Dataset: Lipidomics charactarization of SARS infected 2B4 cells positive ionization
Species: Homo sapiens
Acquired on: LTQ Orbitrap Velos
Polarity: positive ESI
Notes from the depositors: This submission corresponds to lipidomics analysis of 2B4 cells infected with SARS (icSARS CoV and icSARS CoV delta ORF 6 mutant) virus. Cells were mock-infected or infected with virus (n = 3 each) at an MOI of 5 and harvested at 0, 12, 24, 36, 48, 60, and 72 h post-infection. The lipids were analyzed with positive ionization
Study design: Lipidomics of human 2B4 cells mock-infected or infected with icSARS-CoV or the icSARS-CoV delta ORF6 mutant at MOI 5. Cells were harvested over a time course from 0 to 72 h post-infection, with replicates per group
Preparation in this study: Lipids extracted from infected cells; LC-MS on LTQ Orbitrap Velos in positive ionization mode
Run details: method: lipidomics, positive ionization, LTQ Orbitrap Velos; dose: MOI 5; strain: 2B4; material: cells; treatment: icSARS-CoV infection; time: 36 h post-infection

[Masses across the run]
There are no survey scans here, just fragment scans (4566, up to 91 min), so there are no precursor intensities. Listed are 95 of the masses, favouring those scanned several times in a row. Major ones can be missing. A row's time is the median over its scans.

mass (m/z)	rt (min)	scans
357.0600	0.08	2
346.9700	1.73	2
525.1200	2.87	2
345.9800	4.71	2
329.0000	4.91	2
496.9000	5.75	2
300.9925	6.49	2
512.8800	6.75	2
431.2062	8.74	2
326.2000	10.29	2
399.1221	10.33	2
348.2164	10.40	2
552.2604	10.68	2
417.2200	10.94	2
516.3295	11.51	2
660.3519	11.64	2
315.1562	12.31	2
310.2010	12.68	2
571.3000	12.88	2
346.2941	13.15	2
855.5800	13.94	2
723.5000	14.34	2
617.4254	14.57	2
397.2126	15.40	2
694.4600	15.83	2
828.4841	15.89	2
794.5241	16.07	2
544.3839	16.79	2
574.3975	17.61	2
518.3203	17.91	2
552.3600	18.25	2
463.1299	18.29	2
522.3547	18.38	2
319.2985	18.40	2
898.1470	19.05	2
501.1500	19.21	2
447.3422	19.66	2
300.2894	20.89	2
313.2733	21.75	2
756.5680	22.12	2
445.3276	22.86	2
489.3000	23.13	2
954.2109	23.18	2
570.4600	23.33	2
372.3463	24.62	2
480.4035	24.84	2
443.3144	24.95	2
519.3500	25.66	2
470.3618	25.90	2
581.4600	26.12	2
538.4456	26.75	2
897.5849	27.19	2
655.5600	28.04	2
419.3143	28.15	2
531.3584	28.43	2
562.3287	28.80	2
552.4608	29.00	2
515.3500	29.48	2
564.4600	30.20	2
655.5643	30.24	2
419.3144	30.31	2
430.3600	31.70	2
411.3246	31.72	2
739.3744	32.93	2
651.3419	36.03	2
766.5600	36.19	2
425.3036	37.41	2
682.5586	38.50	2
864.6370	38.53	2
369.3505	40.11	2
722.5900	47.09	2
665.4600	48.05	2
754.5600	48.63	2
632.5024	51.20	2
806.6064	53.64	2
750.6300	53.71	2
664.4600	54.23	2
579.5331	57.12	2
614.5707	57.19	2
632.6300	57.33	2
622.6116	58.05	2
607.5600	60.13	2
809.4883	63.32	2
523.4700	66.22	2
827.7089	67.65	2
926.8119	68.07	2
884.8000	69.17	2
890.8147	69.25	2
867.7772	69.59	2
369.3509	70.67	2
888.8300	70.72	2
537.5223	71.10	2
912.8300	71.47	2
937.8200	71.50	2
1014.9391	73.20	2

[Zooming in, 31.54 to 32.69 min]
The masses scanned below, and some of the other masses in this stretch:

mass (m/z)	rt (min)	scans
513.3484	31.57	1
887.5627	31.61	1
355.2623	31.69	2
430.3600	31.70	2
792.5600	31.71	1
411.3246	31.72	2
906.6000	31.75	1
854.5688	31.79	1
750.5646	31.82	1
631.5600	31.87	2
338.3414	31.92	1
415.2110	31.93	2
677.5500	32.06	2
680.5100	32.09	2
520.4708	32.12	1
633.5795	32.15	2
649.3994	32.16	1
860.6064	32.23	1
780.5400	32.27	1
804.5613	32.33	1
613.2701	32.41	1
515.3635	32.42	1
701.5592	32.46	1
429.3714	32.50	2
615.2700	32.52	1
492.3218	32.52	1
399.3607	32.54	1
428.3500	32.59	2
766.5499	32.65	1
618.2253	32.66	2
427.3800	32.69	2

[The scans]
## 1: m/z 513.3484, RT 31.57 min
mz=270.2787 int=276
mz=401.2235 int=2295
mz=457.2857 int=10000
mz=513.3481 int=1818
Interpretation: Best ion formula, uncertain: C32H50O3P+.
Assigned peaks:
  513.3481: precursor
  457.2857: C28H42O3P+ loss of C4H8
  401.2235: C24H34O3P+ loss of C8H16
Structure candidates for C32H49O3P [M+H]+, most likely first:
  CC(C)COp1oc2c(C(C)(C)C)cc(C(C)(C)C)cc2c2cc(C(C)(C)C)cc(C(C)(C)C)c2o1 (12%)
  CCCCOp1oc2c(C(C)(C)C)cc(C(C)(C)C)cc2c2cc(C(C)(C)C)cc(C(C)(C)C)c2o1 (in silico) (8%)
  CC(C)COp1oc2c(CC(C)C)cc(CC(C)C)cc2c2cc(CC(C)C)cc(CC(C)C)c2o1 (4%)
  something else (76%)

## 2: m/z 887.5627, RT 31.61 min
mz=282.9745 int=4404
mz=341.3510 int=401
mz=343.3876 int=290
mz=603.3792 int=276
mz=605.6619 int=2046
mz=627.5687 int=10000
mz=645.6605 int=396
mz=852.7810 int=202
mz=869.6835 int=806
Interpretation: Likely formula C47H83O13P ([M+H]+, ion C47H84O13P+). This scan alone may not settle the call.
Assigned peaks:
  627.5687: C42H75O3+

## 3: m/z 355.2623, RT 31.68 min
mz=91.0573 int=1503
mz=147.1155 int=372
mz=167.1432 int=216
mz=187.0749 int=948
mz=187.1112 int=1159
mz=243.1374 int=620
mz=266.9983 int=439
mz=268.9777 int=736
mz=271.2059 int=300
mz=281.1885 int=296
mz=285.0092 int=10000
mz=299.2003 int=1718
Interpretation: Best ion formula, uncertain: C24H35O2+. This scan alone may not settle the call.

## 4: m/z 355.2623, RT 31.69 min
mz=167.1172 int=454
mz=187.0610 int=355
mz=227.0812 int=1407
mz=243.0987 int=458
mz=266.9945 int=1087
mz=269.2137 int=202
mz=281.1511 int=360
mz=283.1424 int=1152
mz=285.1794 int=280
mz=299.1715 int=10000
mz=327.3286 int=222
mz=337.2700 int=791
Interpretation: Best ion formula, uncertain: C24H35O2+. This scan alone may not settle the call. Some main peaks are unassigned, so the spectrum may be mixed.

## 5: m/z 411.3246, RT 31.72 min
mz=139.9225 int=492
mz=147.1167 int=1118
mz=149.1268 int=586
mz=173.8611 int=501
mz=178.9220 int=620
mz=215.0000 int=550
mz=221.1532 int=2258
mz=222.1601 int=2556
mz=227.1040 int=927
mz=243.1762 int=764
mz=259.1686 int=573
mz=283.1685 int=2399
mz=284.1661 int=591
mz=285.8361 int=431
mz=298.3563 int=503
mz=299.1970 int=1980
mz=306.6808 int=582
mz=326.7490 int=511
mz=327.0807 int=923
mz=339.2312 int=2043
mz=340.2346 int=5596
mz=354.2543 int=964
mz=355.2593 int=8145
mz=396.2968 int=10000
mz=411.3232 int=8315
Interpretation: Best ion formula, uncertain: C28H43O2+. Some main peaks are unassigned, so the spectrum may be mixed.

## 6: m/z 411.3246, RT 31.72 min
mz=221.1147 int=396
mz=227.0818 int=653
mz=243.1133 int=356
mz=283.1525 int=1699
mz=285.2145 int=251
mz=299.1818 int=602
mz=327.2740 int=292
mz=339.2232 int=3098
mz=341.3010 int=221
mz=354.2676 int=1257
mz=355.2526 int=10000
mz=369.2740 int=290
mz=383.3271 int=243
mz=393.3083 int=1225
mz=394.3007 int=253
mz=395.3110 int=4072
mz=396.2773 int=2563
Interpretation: Best ion formula, uncertain: C28H43O2+. This scan alone may not settle the call. Some main peaks are unassigned, so the spectrum may be mixed.

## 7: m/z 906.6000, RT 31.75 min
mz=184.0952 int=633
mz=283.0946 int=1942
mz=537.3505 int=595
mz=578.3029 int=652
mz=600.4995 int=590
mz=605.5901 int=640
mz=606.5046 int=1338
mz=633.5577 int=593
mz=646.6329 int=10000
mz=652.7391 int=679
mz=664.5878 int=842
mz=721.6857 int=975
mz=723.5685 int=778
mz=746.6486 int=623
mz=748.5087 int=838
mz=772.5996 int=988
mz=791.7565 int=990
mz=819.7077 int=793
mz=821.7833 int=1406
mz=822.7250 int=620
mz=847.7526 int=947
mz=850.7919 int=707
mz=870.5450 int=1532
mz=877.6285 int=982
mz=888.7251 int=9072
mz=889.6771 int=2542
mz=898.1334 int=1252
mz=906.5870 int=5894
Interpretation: Best ion formula, uncertain: C47H87NO13P+. The selected precursor is its M+2 isotope peak.

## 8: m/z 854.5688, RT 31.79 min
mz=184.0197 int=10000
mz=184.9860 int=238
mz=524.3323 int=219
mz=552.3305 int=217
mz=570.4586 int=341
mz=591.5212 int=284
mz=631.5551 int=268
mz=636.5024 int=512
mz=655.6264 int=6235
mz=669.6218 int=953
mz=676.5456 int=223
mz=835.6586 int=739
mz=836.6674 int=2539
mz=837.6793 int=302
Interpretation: Best ion formula, uncertain: C50H81NO8P+. This scan alone may not settle the call.

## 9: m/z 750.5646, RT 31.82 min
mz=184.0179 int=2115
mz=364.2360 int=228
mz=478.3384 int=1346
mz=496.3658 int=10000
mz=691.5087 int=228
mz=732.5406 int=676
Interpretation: Best ion formula, uncertain: C40H81NO9P+. This scan alone may not settle the call.

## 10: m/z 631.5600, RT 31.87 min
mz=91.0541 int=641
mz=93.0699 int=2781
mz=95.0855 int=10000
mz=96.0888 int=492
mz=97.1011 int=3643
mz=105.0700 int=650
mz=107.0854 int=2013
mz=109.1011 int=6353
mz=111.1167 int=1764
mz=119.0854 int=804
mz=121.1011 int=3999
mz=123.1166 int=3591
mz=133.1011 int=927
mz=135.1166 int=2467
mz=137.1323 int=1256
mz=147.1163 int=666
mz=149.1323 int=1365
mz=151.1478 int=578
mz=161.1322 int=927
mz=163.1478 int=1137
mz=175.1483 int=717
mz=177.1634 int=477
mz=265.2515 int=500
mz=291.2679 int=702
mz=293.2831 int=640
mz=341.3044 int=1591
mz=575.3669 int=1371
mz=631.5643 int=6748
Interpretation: Small ions: 163.1478 C12H19+, 161.1322 C12H17+, 151.1478 C11H19+, 149.1323 C11H17+, 147.1163 C11H15+, 137.1323 C10H17+, 135.1166 C10H15+, 133.1011 C10H13+, 123.1166 C9H15+, 121.1011 C9H13+, 119.0854 C9H11+, 111.1167 C8H15+, 109.1011 C8H13+, 107.0854 C8H11+, 105.0700 C8H9+, 97.1011 C7H13+, 95.0855 C7H11+, 93.0699 C7H9+, 91.0541 C7H7+. Tentative formulas, best first: C36H75N2O6+, score 0.35.

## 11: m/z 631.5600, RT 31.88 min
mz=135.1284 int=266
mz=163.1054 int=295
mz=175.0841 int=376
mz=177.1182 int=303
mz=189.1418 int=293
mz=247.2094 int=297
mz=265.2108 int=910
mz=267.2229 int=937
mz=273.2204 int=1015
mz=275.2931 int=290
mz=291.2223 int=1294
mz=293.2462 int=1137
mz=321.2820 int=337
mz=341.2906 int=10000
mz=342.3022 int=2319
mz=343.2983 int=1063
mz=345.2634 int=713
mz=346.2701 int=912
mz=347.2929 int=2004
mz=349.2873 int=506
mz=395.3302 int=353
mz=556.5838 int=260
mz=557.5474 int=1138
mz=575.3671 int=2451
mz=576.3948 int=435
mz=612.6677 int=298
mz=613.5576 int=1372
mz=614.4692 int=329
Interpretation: Tentative formulas, best first: C36H75N2O6+, score 0.13.

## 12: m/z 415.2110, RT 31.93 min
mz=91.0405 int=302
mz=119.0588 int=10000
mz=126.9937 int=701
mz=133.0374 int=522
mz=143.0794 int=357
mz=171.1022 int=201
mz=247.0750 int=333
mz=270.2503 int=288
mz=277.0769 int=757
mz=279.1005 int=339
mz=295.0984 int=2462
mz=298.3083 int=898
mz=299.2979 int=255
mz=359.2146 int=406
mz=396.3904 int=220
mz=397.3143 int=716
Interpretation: Best ion formula, uncertain: C24H31O6+. This scan alone may not settle the call. Some main peaks are unassigned, so the spectrum may be mixed.

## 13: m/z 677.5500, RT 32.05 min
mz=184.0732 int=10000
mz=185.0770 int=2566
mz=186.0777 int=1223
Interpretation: Likely inorganic or metal-containing ion. This scan alone may not settle the call.

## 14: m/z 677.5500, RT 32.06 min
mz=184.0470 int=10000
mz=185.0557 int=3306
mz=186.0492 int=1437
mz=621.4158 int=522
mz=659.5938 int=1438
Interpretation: Best ion formula, uncertain: C43H74NaO4+. This ion alone may not settle the call. Some main peaks are unassigned, so the spectrum may be mixed.

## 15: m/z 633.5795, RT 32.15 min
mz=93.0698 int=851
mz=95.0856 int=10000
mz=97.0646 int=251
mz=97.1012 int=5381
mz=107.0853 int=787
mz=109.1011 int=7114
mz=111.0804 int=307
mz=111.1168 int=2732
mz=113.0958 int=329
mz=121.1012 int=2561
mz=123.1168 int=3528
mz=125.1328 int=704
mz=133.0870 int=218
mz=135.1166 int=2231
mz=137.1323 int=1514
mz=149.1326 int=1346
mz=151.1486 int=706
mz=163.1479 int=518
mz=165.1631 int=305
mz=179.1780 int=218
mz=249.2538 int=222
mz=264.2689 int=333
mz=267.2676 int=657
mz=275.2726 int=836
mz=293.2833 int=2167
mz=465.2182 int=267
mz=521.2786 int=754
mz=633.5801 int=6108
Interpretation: Best ion formula, uncertain: C41H77O4+.
Assigned peaks:
  633.5801: precursor
  293.2833: C20H37O+
  275.2726: C20H35+
  267.2676: C18H35O+
  163.1479: C12H19+
  151.1486: C11H19+
  149.1326: C11H17+
  137.1323: C10H17+
  135.1166: C10H15+
  125.1328: C9H17+
  123.1168: C9H15+
  121.1012: C9H13+
  111.1168: C8H15+
  109.1011: C8H13+
  107.0853: C8H11+
  97.1012: C7H13+
  95.0856: C7H11+
  93.0698: C7H9+

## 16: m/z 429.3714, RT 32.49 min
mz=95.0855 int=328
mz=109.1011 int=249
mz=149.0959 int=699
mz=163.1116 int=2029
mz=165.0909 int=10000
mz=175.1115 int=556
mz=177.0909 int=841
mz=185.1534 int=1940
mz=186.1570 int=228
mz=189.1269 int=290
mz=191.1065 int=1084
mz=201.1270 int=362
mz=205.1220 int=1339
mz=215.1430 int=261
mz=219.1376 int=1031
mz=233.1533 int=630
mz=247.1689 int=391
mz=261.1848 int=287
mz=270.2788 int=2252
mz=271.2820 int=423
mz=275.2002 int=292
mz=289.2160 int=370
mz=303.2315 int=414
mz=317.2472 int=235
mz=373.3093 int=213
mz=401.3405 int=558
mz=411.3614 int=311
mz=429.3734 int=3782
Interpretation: The ion is C29H49O2+. Class: Prenol lipids. This scan alone may not settle the call.
Assigned peaks:
  429.3734: precursor
  401.3405: C27H45O2+ loss of C2H4
  303.2315: C20H31O2+ loss of C9H18
  233.1533: C15H21O2+ loss of C14H28
  219.1376: C14H19O2+
  205.1220: C13H17O2+
  191.1065: C12H15O2+
  185.1534: C11H21O2+
  177.0909: C11H13O2+
  175.1115: C12H15O+
  165.0909: C10H13O2+
  163.1116: C11H15O+
  149.0959: C10H13O+

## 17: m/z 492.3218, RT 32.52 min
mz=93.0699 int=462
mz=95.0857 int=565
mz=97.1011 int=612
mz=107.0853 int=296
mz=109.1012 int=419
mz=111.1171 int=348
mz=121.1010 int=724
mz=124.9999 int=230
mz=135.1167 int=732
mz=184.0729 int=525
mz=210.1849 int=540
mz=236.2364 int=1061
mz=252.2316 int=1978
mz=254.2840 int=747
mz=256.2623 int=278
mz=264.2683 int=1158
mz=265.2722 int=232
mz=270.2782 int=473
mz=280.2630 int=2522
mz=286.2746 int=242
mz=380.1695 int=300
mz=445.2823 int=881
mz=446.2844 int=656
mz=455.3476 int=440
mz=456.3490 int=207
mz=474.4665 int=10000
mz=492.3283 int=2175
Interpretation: Small ions: 135.1167 C10H15+, 121.1010 C9H13+, 97.1011 C7H13+, 95.0857 C7H11+.

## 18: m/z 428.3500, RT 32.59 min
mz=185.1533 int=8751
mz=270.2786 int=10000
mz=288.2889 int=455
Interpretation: Best ion formula, uncertain: C28H46NO2+. This scan alone may not settle the call.
Assigned peaks:
  288.2889: C17H38NO2+ loss of C11H8
  270.2786: C17H36NO+ loss of C11H10O
  185.1533: C11H21O2+

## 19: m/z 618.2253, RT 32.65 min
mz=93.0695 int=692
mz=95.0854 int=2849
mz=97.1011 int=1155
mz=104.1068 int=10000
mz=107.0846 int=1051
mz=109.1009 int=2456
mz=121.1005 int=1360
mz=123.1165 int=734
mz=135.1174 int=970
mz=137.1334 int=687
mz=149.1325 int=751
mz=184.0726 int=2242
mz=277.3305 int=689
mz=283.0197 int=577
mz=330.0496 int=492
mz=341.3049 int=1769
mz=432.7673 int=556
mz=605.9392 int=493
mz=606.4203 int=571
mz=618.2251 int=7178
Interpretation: Small ions: 149.1325 C11H17+, 135.1174 C10H15+, 123.1165 C9H15+, 121.1005 C9H13+, 109.1009 C8H13+, 107.0846 C8H11+, 104.1068 C5H14NO+, 97.1011 C7H13+, 95.0854 C7H11+, 93.0695 C7H9+. Possible markers: 104.1068 (choline).

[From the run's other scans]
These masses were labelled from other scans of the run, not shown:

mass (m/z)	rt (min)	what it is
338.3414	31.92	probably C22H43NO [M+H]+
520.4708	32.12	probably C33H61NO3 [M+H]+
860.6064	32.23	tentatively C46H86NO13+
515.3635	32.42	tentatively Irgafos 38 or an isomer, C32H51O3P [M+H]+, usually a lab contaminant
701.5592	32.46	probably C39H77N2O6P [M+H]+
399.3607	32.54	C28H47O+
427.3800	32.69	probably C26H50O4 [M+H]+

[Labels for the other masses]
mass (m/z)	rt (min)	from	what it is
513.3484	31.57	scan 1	tentatively C32H50O3P+
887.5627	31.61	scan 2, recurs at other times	probably C47H83O13P [M+H]+ (perhaps background, or a peak's tail)
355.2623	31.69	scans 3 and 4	tentatively C24H35O2+
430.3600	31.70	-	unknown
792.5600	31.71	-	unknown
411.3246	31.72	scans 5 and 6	tentatively C28H43O2+ (the spectrum may be mixed)
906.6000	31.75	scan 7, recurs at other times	perhaps an isotope peak of C47H87NO13P+ (perhaps background, or a peak's tail)
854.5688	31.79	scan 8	tentatively C50H81NO8P+
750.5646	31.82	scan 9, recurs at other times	tentatively C40H81NO9P+ (perhaps background, or a peak's tail)
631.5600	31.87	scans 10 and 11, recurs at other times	unknown (perhaps background, or a peak's tail)
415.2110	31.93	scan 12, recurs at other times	tentatively C24H31O6+ (the spectrum may be mixed) (perhaps background, or a peak's tail)
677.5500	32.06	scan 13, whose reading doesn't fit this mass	unknown
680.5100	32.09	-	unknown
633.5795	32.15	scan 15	tentatively C41H77O4+
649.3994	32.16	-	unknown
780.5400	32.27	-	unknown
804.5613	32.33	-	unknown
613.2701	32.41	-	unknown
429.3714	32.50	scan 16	probably C29H49O2+
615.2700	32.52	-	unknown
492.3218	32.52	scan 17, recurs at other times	unknown (perhaps background, or a peak's tail)
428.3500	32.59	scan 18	tentatively C28H46NO2+
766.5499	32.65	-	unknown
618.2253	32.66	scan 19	unknown